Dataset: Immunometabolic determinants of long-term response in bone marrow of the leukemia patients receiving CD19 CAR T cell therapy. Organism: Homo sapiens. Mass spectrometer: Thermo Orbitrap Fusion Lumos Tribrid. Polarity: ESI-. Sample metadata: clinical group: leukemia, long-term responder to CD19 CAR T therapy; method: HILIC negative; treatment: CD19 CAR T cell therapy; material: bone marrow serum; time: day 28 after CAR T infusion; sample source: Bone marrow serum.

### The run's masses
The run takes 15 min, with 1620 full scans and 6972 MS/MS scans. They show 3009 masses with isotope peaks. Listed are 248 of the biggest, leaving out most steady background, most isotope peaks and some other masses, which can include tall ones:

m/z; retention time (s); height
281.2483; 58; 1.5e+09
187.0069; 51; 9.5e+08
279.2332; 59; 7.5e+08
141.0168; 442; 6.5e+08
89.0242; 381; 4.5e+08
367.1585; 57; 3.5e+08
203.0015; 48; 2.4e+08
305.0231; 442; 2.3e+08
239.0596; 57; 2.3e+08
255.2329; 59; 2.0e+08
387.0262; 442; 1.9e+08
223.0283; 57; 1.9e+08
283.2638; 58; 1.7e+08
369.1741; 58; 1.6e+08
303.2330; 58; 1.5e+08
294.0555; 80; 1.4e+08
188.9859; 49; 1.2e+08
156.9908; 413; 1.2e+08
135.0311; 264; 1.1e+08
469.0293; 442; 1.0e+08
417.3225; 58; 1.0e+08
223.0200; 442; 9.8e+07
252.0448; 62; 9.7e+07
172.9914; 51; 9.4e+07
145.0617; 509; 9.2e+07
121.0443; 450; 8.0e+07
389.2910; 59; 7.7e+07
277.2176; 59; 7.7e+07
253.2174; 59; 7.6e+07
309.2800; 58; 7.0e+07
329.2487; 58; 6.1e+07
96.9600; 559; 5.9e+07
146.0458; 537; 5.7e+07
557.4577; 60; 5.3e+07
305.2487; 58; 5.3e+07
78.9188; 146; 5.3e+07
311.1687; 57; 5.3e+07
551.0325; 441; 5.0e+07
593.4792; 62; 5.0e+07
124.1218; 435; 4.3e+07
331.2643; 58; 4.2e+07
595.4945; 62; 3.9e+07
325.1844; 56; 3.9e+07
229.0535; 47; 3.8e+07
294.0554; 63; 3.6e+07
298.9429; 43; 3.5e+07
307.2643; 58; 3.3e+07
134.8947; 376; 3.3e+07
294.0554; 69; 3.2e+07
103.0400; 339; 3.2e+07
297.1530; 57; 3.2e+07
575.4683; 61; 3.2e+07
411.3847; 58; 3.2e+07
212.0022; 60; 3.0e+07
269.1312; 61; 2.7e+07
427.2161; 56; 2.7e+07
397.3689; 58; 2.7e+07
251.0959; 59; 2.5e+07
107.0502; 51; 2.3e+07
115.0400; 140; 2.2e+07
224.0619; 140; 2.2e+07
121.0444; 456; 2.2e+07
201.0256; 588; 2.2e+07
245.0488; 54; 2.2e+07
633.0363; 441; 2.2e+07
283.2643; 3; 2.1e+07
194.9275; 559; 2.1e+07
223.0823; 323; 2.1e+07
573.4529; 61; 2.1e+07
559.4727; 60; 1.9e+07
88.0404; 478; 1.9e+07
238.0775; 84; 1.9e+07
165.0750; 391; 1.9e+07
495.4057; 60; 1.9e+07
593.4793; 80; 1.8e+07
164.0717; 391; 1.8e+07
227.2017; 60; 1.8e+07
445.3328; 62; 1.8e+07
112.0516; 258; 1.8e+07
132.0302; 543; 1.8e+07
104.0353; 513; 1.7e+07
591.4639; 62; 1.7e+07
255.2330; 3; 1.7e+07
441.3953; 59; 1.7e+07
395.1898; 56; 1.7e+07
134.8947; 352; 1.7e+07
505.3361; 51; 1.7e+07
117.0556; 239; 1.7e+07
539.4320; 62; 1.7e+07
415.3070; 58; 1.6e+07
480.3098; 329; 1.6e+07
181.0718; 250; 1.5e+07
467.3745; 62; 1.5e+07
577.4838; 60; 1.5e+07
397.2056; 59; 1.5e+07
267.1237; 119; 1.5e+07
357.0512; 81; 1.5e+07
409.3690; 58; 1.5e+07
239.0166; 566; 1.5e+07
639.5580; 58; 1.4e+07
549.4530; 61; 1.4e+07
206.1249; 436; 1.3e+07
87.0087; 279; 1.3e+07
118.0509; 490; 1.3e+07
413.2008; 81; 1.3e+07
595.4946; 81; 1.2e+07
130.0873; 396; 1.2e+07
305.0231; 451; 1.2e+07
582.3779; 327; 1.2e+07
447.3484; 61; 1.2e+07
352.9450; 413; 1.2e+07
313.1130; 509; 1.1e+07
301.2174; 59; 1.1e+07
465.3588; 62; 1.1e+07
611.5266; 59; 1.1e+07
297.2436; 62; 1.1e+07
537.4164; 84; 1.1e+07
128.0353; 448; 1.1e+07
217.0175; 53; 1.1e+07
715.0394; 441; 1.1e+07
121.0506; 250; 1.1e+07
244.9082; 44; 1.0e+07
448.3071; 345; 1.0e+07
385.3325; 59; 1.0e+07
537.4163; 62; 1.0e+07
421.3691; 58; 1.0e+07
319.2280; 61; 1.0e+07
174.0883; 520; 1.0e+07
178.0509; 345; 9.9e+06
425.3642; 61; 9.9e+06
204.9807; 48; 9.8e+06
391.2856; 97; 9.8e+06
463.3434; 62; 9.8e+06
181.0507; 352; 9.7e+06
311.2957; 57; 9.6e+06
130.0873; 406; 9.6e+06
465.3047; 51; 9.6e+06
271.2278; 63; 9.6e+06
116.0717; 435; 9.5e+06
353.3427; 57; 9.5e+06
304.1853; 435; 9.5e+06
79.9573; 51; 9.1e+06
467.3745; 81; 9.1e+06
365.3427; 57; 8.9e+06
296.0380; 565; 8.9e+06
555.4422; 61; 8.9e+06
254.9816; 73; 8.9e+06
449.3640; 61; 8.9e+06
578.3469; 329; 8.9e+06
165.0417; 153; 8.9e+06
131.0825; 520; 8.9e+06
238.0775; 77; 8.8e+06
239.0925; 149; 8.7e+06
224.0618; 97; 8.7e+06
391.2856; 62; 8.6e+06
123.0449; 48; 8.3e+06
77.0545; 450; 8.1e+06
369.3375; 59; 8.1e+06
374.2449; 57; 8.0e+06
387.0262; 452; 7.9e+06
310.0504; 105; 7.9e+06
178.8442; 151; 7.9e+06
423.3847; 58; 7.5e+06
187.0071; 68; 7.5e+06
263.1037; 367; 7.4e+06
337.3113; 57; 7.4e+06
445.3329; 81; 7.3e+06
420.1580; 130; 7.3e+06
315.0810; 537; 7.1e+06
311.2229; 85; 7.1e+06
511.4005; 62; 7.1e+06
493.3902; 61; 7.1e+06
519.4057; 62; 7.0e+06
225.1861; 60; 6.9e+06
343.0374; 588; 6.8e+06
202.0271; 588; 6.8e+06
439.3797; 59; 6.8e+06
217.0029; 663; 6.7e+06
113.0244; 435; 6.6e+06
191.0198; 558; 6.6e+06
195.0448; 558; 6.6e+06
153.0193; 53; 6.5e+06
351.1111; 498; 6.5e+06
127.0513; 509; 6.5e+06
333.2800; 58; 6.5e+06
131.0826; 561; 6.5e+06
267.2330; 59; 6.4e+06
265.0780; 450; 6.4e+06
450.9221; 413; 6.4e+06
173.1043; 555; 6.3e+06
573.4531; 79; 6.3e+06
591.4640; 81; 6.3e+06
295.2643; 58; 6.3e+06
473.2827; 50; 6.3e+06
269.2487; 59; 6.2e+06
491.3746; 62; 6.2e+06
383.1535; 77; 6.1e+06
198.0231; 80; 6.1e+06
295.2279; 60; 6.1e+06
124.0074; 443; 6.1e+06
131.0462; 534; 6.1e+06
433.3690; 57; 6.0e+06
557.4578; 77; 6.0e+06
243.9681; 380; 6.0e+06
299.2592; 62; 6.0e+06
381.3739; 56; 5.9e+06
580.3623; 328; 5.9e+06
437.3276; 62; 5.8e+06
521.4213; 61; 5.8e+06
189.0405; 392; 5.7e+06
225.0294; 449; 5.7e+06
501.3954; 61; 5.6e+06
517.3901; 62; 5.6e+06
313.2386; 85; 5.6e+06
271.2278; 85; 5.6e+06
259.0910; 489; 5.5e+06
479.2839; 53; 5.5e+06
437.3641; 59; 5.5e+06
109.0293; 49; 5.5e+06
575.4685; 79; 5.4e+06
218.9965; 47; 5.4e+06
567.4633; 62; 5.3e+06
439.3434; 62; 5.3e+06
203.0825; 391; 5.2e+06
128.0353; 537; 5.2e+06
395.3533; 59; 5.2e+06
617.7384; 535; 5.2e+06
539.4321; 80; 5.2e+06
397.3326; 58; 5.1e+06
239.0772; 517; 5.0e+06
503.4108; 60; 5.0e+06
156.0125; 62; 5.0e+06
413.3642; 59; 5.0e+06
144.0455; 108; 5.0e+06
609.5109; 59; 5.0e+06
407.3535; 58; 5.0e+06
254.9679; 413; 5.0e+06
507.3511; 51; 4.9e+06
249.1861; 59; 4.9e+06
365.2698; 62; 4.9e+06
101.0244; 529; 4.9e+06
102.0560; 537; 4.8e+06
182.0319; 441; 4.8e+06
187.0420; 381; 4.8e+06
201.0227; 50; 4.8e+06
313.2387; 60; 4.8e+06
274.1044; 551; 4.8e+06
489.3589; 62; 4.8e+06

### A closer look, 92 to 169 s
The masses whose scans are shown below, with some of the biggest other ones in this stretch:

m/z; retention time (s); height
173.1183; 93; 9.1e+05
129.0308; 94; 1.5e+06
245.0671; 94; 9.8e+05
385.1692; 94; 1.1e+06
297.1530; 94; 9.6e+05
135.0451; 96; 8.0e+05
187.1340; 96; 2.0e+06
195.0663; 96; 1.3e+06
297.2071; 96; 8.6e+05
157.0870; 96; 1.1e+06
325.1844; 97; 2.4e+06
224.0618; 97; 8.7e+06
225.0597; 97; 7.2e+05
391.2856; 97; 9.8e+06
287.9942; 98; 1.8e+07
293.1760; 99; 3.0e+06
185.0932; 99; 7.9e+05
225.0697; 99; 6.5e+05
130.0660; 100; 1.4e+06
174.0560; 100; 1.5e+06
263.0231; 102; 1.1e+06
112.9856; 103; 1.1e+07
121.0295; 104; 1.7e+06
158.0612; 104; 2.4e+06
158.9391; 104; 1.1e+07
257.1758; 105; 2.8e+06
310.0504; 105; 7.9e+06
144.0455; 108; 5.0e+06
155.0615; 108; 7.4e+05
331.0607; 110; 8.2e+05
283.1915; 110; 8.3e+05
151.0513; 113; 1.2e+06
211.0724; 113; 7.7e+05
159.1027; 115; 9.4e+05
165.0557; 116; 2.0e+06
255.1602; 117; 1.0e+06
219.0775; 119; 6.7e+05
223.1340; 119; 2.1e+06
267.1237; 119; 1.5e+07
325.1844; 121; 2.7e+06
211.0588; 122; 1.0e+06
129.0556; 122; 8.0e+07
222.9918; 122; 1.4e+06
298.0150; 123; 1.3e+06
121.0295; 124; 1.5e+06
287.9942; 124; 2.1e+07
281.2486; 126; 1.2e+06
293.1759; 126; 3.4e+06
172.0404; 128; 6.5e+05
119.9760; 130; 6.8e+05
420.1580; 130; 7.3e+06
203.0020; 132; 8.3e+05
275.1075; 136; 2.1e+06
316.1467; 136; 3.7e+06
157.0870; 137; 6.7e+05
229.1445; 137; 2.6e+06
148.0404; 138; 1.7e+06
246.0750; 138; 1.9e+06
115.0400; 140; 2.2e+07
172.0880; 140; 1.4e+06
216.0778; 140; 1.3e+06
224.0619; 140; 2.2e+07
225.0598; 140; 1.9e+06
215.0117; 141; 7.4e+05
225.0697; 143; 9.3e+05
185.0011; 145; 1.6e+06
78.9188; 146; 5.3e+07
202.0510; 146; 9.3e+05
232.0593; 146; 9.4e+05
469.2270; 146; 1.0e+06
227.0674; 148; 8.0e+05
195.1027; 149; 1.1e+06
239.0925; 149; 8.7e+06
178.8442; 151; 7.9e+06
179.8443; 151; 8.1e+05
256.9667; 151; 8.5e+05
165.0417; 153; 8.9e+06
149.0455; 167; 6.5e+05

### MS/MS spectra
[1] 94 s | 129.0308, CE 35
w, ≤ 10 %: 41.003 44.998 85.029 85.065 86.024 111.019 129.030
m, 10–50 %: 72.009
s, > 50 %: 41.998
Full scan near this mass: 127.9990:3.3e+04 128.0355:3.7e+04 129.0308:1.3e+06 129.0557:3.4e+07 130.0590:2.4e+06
C4H5N2O3-; most likely C4H6N2O3 as [M-H]-. No structure assigned.
Chance of each structure for C4H6N2O3 [M-H]-: 5-Hydroxy-1-methylhydantoin, CN1C(=O)NC(=O)C1O: 0.11; other: 0.89
Peak formulas, by exact mass: 129.030 = C4H5N2O3- precursor; 111.019 = C4H3N2O2- loss of H2O; 72.009 = C2H2NO2- loss of C2H3NO; 41.998 = CNO- loss of C3H5NO2

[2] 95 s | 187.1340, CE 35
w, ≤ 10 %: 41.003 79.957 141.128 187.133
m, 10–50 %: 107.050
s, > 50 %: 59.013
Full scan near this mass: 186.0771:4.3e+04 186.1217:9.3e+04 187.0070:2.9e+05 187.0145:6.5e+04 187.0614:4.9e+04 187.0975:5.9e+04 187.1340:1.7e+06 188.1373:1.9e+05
The ion is C10H19O3-.
Peak formulas, by exact mass: 187.133 = C10H19O3- precursor; 141.128 = C9H17O- loss of CH2O2; 107.050 = C7H7O-; 59.013 = C2H3O2-; 41.003 = C2HO-

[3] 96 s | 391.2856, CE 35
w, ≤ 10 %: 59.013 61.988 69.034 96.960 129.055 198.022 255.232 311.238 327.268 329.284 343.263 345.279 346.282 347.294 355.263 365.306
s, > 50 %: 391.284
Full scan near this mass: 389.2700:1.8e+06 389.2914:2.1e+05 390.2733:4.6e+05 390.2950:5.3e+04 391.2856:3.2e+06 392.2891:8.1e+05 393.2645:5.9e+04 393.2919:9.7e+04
Putatively Deoxycholic acid (C24H40O4, [M-H]-): CC(CCC(=O)O)C1CCC2C3CCC4CC(O)CCC4(C)C3CC(O)C12C Alternative with the same formula: ChenoDeoxyCholic acid (CC(CCC(=O)O)C1CCC2C3C(O)CC4CC(O)CCC4(C)C3CCC12C).
Peak formulas, by exact mass: 391.284 = C24H39O4- precursor; 355.263 = C24H35O2- loss of 2 H2O; 347.294 = C23H39O2- loss of CO2; 345.279 = C23H37O2- loss of CH2O2; 343.263 = C23H35O2- loss of CH4O2; 329.284 = C23H37O- loss of CH2O3; 327.268 = C23H35O- loss of CH2O2 + H2O; 69.034 = C4H5O-

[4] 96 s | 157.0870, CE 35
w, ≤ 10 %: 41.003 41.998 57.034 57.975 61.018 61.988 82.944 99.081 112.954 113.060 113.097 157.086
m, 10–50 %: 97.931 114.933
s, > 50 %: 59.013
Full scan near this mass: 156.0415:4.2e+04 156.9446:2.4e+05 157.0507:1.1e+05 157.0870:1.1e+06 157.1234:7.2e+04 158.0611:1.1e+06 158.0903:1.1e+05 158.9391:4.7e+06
C8H13O3-; most likely C8H14O3 as [M-H]-. No structure assigned.
Chance of each structure for C8H14O3 [M-H]-: 4-hydroxy-5-(2-methylpropyl)oxolan-2-one, CC(C)CC1OC(=O)CC1O: 0.06; (1-hydroxycyclohexyl)acetic acid, O=C(O)CC1(O)CCCCC1: 0.04; other: 0.90
Peak formulas, by exact mass: 157.086 = C8H13O3- precursor; 113.060 = C6H9O2- loss of C2H4O; 99.081 = C6H11O- loss of C2H2O2; 59.013 = C2H3O2- loss of C6H10O

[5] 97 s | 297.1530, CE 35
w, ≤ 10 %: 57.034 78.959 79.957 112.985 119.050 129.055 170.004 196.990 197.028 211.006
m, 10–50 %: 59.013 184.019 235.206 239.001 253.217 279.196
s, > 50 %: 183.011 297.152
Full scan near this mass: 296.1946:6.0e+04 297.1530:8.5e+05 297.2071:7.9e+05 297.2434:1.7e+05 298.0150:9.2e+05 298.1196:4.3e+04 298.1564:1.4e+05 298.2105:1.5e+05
C16H25O3S-; most likely C16H26O3S as [M-H]-. No structure assigned. Class: Benzene and substituted derivatives. The spectrum may be mixed.
Chance of each structure for C16H26O3S [M-H]-: 4-decylbenzenesulfonic acid, CCCCCCCCCCc1ccc(S(=O)(=O)O)cc1: 0.46; other: 0.54
Peak formulas, by exact mass: 297.152 = C16H25O3S- precursor; 197.028 = C9H9O3S-; 184.019 = C8H8O3S-•; 183.011 = C8H7O3S-; 129.055 = C6H9O3-; 59.013 = C2H3O2-; 57.034 = C3H5O-

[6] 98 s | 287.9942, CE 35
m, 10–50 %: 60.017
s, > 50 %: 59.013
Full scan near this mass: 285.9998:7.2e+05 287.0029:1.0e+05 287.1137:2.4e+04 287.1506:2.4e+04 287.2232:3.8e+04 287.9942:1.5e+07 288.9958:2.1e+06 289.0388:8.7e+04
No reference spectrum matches. Candidate ion formulas, none certain: C8H8N3O5P2- 0.19. By mass alone: 59.013 C2H3O2-.

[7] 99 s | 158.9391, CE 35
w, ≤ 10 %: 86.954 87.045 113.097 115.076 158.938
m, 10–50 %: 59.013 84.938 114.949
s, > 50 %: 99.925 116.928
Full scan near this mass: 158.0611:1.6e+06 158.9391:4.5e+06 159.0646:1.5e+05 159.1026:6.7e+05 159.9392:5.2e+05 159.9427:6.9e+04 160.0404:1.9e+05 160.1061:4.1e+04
Likely inorganic or metal-containing ion.

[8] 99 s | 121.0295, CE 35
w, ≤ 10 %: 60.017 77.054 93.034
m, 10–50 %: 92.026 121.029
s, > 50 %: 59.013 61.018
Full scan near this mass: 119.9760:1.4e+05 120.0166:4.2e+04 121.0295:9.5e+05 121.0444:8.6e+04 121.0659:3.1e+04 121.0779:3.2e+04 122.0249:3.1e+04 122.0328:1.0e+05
C7H5O2-; most likely C7H6O2 as [M-H]-. No structure assigned.

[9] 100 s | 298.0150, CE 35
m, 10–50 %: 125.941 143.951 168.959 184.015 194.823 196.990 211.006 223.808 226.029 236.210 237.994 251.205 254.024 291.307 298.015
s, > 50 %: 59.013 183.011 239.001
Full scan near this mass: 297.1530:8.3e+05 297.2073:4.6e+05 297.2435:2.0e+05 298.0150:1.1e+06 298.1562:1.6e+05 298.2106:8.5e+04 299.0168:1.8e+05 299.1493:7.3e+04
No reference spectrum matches. Formula: undetermined. Losses from the precursor: CO2 to 254.024. By mass alone: 59.013 C2H3O2-.

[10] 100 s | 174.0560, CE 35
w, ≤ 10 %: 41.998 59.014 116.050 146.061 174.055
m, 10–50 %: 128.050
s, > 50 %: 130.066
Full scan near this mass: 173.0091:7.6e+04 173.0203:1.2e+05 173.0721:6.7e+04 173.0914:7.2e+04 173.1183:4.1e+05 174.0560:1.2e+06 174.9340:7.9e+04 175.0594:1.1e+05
The ion is C10H8NO2-. Class: Indoles and derivatives.
Peak formulas, by exact mass: 174.055 = C10H8NO2- precursor; 146.061 = C9H8NO- loss of CO; 130.066 = C9H8N- loss of CO2; 128.050 = C9H6N- loss of CH2O2; 116.050 = C8H6N- loss of C2H2O2

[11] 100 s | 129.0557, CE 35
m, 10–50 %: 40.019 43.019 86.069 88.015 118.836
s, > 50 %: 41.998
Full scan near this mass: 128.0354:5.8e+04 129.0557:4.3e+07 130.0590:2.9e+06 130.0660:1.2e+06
Best ion formula, uncertain: C6H9O3-. Some main peaks are unassigned, so the spectrum may be mixed.

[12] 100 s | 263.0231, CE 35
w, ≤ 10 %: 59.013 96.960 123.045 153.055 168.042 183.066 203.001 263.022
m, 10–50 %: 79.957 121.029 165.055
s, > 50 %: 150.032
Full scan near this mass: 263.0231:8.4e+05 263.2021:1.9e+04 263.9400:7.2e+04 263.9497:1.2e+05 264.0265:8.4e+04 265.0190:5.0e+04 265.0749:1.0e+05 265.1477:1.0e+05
C9H11O7S-; most likely C9H12O7S as [M-H]-. No structure assigned.
Chance of each structure for C9H12O7S [M-H]-: COc1cc(C(O)COS(=O)(=O)O)ccc1O (in silico): 0.14; 3-methoxy-4-hydroxyphenylglycol sulfate, COc1cc(C(CO)OS(=O)(=O)O)ccc1O: 0.13; COc1cc(C(O)CO)ccc1OS(=O)(=O)O: 0.11; other: 0.62
Peak formulas, by exact mass: 263.022 = C9H11O7S- precursor; 183.066 = C9H11O4- loss of SO3; 165.055 = C9H9O3- loss of H2O4S; 150.032 = C8H6O3-•; 121.029 = C7H5O2-; 96.960 = HO4S-; 59.013 = C2H3O2-

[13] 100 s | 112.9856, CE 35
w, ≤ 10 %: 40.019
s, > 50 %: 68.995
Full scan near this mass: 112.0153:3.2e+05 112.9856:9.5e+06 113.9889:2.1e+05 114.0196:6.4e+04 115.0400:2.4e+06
Tentatively Trifluoroacetic acid, O=C(O)C(F)(F)F or a related isomer (C2HF3O2, [M-H]-). Class: Carboxylic acids and derivatives.
Chance of each structure for C2HF3O2 [M-H]-: Trifluoroacetic acid, O=C(O)C(F)(F)F: 0.49; other: 0.51
Peak formulas, by exact mass: 68.995 = CF3- loss of CO2

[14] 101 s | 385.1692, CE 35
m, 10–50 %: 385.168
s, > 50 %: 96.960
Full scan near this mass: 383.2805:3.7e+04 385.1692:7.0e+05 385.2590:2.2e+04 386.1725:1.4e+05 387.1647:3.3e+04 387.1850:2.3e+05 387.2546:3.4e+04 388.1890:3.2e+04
C19H29O6S-; most likely C19H30O6S as [M-H]-. No structure assigned. Class: Steroids and steroid derivatives. This scan alone may not settle the call.
Chance of each structure for C19H30O6S [M-H]-: CC12CCC(OS(=O)(=O)O)CC1=CCC1C2CCC2(C)C(O)C(O)CC12: 0.09; CC12CCC3C(CCC4C(O)C(OS(=O)(=O)O)CCC43C)C1CCC2=O: 0.07; 11-beta-Hydroxyandrosterone-3-sulfate, CC12CC(O)C3C(CCC4CC(OS(=O)(=O)O)CCC43C)C1CCC2=O: 0.07; CC12CCC(O)CC1=CC(O)C1C2CCC2(C)C(OS(=O)(=O)O)CCC12: 0.03; other: 0.74
Peak formulas, by exact mass: 385.168 = C19H29O6S- precursor; 96.960 = HO4S-

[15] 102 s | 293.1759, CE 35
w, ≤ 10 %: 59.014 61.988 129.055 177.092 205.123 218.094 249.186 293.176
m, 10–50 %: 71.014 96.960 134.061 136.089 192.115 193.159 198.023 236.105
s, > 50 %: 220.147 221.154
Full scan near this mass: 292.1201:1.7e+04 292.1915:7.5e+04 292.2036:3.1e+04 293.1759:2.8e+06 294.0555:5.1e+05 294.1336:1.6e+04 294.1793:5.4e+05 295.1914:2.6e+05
Likely CC(C)(C)C1=CC(O)(CCC(=O)O)C=C(C(C)(C)C)C1=O or a close isomer (C17H26O4, [M-H]-). Class: Prenol lipids.
Chance of each structure for C17H26O4 [M-H]-: CC(C)(C)C1=CC(O)(CCC(=O)O)C=C(C(C)(C)C)C1=O: 0.48; other: 0.52
Peak formulas, by exact mass: 293.176 = C17H25O4- precursor; 249.186 = C16H25O2- loss of CO2; 236.105 = C13H16O4-•; 221.154 = C14H21O2- loss of C3H4O2; 220.147 = C14H20O2-•; 205.123 = C13H17O2- loss of C4H8O2; 193.159 = C13H21O-; 192.115 = C12H16O2-•; 177.092 = C11H13O2-; 136.089 = C9H12O-•; 71.014 = C3H3O2-

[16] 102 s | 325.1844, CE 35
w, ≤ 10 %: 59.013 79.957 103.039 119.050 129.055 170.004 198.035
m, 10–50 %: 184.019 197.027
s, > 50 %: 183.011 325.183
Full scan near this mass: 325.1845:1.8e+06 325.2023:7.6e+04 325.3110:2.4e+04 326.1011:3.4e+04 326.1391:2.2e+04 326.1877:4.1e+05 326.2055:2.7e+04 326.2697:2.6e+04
Tentatively 4-dodecan-6-ylbenzenesulfonic acid, CCCCCCC(CCCCC)c1ccc(S(=O)(=O)O)cc1 or a related isomer (C18H30O3S, [M-H]-).
Peak formulas, by exact mass: 325.183 = C18H29O3S- precursor; 197.027 = C9H9O3S-; 184.019 = C8H8O3S-•; 183.011 = C8H7O3S-; 59.013 = C2H3O2-

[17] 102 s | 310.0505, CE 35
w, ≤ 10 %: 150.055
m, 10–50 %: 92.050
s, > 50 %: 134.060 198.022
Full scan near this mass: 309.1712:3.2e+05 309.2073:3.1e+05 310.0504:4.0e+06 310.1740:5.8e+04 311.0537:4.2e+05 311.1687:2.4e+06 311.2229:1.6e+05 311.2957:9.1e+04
C12H12N3O5S-; most likely C12H13N3O5S as [M-H]-. No structure assigned.
Chance of each structure for C12H13N3O5S [M-H]-: N4-acetyl-5-hydroxysulfamethoxazole*, CC(=O)Nc1ccc(S(=O)(=O)Nc2cc(CO)on2)cc1: 0.32; COc1cc(NS(=O)(=O)c2ccc(NC(C)=O)cc2)no1 (in silico): 0.03; other: 0.65
Peak formulas, by exact mass: 198.022 = C8H8NO3S-; 150.055 = C8H8NO2-; 134.060 = C8H8NO-; 92.050 = C6H6N-

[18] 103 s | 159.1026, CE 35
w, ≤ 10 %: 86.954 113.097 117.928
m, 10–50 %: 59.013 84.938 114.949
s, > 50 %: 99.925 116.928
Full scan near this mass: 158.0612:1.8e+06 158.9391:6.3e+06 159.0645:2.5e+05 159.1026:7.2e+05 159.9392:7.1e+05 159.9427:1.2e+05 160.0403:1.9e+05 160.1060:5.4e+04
The ion is C8H15O3-. Some main peaks are unassigned, so the spectrum may be mixed. The spectrum may be mixed.

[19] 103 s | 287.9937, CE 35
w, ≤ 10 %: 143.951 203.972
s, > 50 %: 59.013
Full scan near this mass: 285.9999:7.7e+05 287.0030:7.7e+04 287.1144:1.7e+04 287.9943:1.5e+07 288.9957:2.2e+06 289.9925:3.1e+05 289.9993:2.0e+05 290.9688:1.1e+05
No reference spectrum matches. Candidate ion formulas, none certain: C8H6N3O7S- 0.16. By mass alone: 59.013 C2H3O2-.

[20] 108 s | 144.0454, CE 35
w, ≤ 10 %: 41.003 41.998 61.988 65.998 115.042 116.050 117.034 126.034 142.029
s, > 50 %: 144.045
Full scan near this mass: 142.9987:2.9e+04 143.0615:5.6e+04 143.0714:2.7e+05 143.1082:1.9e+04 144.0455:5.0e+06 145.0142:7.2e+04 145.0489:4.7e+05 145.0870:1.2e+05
C9H7NO, seen as [M-H]-. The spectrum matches Indole-3-carboxaldehyde, O=Cc1c[nH]c2ccccc12 (MSI level 2).
Peak formulas, by exact mass: 144.045 = C9H6NO- precursor; 117.034 = C8H5O- loss of HCN; 116.050 = C8H6N- loss of CO; 115.042 = C8H5N-•; 65.998 = C3NO- loss of C6H6; 41.003 = C2HO-

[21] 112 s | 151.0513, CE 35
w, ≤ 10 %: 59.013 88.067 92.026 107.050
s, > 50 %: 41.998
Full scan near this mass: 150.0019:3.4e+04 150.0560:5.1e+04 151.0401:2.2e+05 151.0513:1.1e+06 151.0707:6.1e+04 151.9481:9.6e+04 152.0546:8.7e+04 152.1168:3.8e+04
C7H7N2O2-; most likely C7H8N2O2 as [M-H]-. No structure assigned.
Peak formulas, by exact mass: 41.998 = CNO-

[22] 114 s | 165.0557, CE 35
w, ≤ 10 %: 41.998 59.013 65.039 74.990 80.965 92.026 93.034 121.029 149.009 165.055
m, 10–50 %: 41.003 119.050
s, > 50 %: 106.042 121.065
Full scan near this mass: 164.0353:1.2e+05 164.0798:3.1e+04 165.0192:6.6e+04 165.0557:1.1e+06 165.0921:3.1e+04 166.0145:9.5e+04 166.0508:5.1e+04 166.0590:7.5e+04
Putatively 3-(3-Hydroxyphenyl)propionic acid (C9H10O3, [M-H]-): Oc1cccc(CCC(=O)O)c1 The spectrum does not separate it from 3-(2-hydroxyphenyl)propanoate (O=C(O)CCc1ccccc1O). Compound class: Phenylpropanoids and polyketides / Phenylpropanoic acids.
Peak formulas, by exact mass: 165.055 = C9H9O3- precursor; 121.065 = C8H9O- loss of CO2; 121.029 = C7H5O2- loss of C2H4O; 119.050 = C8H7O- loss of CH2O2; 106.042 = C7H6O-•; 41.003 = C2HO-

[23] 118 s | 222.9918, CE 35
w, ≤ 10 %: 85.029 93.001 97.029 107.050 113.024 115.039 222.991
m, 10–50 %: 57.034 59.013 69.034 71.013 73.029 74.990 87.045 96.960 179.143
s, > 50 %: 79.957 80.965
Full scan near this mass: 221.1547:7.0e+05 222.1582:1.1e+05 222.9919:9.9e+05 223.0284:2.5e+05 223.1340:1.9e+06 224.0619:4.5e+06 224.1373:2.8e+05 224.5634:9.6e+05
C6H7O7S-; most likely C6H8O7S as [M-H]-. No structure assigned.
Peak formulas, by exact mass: 222.991 = C6H7O7S- precursor; 115.039 = C5H7O3-; 113.024 = C5H5O3-; 97.029 = C5H5O2-; 96.960 = HO4S-; 93.001 = C2H5O2S-; 87.045 = C4H7O2-; 85.029 = C4H5O2-; 80.965 = HO3S-; 74.990 = C2H3OS-; 73.029 = C3H5O2-; 71.013 = C3H3O2-; 69.034 = C4H5O-; 59.013 = C2H3O2-; 57.034 = C3H5O-

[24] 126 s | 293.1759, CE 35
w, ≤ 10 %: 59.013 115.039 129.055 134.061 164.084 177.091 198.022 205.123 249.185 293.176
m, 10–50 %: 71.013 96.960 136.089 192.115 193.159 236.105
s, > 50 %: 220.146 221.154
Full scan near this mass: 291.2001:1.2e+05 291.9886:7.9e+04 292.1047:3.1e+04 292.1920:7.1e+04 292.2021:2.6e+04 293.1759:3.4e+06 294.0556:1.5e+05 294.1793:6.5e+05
Likely CC(C)(C)C1=CC(O)(CCC(=O)O)C=C(C(C)(C)C)C1=O or a close isomer (C17H26O4, [M-H]-). Class: Prenol lipids.
Chance of each structure for C17H26O4 [M-H]-: CC(C)(C)C1=CC(O)(CCC(=O)O)C=C(C(C)(C)C)C1=O: 0.48; other: 0.52
Peak formulas, by exact mass: 293.176 = C17H25O4- precursor; 249.185 = C16H25O2- loss of CO2; 236.105 = C13H16O4-•; 221.154 = C14H21O2- loss of C3H4O2; 220.146 = C14H20O2-•; 205.123 = C13H17O2- loss of C4H8O2; 193.159 = C13H21O-; 192.115 = C12H16O2-•; 177.091 = C11H13O2-; 136.089 = C9H12O-•; 129.055 = C6H9O3-; 115.039 = C5H7O3-; 71.013 = C3H3O2-

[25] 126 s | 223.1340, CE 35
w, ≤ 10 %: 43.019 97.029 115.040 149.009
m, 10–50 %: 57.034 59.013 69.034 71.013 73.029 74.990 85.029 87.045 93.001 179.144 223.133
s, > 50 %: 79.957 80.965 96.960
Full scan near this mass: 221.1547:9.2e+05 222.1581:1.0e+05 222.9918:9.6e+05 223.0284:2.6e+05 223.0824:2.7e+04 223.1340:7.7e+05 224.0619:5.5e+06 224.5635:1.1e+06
C13H19O3-; most likely C13H20O3 as [M-H]-. No structure assigned. Some main peaks are unassigned, so the spectrum may be mixed. The spectrum may be mixed.

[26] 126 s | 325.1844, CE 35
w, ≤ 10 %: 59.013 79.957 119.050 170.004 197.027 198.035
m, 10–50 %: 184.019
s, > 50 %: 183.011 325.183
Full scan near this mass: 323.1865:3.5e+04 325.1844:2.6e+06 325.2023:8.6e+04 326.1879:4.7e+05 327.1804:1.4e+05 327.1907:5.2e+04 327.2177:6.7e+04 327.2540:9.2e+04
Tentatively 4-dodecan-6-ylbenzenesulfonic acid, CCCCCCC(CCCCC)c1ccc(S(=O)(=O)O)cc1 or a related isomer (C18H30O3S, [M-H]-). Class: Benzene and substituted derivatives.
Peak formulas, by exact mass: 325.183 = C18H29O3S- precursor; 197.027 = C9H9O3S-; 184.019 = C8H8O3S-•; 183.011 = C8H7O3S-; 59.013 = C2H3O2-

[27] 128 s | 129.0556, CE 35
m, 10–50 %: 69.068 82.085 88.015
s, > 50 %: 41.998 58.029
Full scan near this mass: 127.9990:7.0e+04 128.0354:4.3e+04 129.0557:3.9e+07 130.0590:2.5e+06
The ion is C6H9O3-. Some main peaks are unassigned, so the spectrum may be mixed.

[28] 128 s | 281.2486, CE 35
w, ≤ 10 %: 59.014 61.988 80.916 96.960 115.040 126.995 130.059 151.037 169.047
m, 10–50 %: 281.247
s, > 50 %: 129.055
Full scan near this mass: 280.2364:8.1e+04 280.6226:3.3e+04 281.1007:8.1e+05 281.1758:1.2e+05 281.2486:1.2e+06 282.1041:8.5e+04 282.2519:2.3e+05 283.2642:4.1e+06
The ion is C18H33O2-. This scan alone may not settle the call. Some main peaks are unassigned, so the spectrum may be mixed.

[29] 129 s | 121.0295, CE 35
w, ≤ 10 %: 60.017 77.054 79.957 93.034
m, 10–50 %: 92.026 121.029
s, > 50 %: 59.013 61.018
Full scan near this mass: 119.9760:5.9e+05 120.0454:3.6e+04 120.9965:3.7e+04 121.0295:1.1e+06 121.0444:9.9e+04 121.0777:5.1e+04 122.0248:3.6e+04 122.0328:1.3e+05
C7H5O2-; most likely C7H6O2 as [M-H]-. No structure assigned.

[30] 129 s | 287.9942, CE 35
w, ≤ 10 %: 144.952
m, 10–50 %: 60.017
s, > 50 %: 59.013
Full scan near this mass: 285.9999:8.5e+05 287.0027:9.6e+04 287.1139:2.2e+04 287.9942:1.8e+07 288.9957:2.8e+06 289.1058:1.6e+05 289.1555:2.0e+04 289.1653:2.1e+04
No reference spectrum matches. Candidate ion formulas, none certain: C8H8N3O5P2- 0.14. By mass alone: 59.013 C2H3O2-.

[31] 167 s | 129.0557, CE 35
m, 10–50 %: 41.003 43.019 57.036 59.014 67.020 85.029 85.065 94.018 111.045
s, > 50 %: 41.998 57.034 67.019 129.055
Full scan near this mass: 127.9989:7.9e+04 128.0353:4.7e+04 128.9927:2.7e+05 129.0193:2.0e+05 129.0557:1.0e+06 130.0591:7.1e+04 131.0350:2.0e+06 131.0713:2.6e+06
The ion is C6H9O3-.
Peak formulas, by exact mass: 129.055 = C6H9O3- precursor; 111.045 = C6H7O2- loss of H2O; 85.065 = C5H9O- loss of CO2; 85.029 = C4H5O2- loss of C2H4O; 67.019 = C4H3O- loss of C2H6O2; 59.014 = C2H3O2- loss of C4H6O; 57.034 = C3H5O- loss of C3H4O2; 43.019 = C2H3O- loss of C4H6O2; 41.003 = C2HO- loss of C4H8O2

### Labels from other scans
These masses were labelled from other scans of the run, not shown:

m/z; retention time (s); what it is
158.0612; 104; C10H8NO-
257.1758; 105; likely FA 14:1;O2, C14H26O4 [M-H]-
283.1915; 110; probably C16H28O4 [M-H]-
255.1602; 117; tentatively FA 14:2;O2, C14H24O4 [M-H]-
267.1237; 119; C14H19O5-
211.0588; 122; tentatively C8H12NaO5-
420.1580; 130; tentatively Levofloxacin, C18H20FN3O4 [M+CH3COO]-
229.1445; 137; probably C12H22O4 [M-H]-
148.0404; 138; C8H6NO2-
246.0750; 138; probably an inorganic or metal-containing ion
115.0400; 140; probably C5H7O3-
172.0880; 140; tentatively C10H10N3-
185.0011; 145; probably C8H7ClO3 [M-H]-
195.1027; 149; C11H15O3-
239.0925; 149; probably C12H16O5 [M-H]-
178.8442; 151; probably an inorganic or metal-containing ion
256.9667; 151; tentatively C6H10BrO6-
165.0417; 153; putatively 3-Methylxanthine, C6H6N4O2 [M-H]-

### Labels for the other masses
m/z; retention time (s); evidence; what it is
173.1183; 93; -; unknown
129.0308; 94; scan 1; probably C4H6N2O3 [M-H]-
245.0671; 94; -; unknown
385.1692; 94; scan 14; probably C19H30O6S [M-H]-
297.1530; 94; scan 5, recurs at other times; probably C16H26O3S [M-H]- (the spectrum may be mixed) (perhaps background, or a peak's tail)
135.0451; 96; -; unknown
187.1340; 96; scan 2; C10H19O3-
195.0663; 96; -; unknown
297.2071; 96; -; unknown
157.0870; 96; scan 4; probably C8H14O3 [M-H]-
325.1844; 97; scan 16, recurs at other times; tentatively 4-dodecan-6-ylbenzenesulfonic acid or an isomer, C18H30O3S [M-H]-, usually a lab contaminant (perhaps background, or a peak's tail)
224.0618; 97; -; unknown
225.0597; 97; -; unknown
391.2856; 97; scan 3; putatively Deoxycholic acid or an isomer, C24H40O4 [M-H]-
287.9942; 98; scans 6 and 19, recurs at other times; unknown (perhaps background, or a peak's tail)
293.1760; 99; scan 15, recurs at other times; likely CC(C)(C)C1=CC(O)(CCC(=O)O)C=C(C(C)(C)C)C1=O or an isomer, C17H26O4 [M-H]-, usually a lab contaminant (perhaps background, or a peak's tail)
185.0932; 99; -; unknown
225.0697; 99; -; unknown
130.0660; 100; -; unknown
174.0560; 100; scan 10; C10H8NO2-
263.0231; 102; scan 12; probably C9H12O7S [M-H]-
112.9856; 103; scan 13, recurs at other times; tentatively Trifluoroacetic acid or an isomer, C2HF3O2 [M-H]-, usually a lab contaminant (perhaps background, or a peak's tail)
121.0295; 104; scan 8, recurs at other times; probably C7H6O2 [M-H]- (perhaps background, or a peak's tail)
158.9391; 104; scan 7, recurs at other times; probably an inorganic or metal-containing ion (perhaps background, or a peak's tail)
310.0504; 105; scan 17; probably C12H13N3O5S [M-H]-
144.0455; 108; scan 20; putatively Indole-3-carboxaldehyde, C9H7NO [M-H]-
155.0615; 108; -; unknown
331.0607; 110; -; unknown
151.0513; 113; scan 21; probably C7H8N2O2 [M-H]-
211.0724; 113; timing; probably [M+CH3COO]- of the molecule that gives 151.0513 (C7H8N2O2)
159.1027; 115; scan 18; probably C8H15O3- (the spectrum may be mixed)
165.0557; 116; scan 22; putatively 3-(3-Hydroxyphenyl)propionic acid or an isomer, C9H10O3 [M-H]-
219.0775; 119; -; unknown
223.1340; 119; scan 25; probably C13H20O3 [M-H]- (the spectrum may be mixed)
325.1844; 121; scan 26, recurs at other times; tentatively 4-dodecan-6-ylbenzenesulfonic acid or an isomer, C18H30O3S [M-H]-, usually a lab contaminant (perhaps background, or a peak's tail)
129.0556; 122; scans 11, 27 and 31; tentatively C6H9O3- (the spectrum may be mixed)
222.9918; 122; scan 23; probably C6H8O7S [M-H]-
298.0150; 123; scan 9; unknown
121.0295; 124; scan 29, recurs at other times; probably C7H6O2 [M-H]- (perhaps background, or a peak's tail)
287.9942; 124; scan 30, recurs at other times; unknown (perhaps background, or a peak's tail)
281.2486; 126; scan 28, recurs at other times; probably C18H33O2- (the spectrum may be mixed) (perhaps background, or a peak's tail)
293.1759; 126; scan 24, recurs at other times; likely CC(C)(C)C1=CC(O)(CCC(=O)O)C=C(C(C)(C)C)C1=O or an isomer, C17H26O4 [M-H]-, usually a lab contaminant (perhaps background, or a peak's tail)
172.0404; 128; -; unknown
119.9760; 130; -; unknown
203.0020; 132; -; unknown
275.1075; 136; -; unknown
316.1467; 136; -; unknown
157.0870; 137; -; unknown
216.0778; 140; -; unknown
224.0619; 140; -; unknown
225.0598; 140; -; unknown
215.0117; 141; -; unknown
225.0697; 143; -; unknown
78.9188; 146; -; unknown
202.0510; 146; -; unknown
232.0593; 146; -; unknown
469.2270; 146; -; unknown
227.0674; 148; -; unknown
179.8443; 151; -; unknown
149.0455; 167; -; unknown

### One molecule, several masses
- At 113 s, 2 masses probably come from one molecule, C7H8N2O2: 151.0513 [M-H]- and 211.0724 [M+CH3COO]-.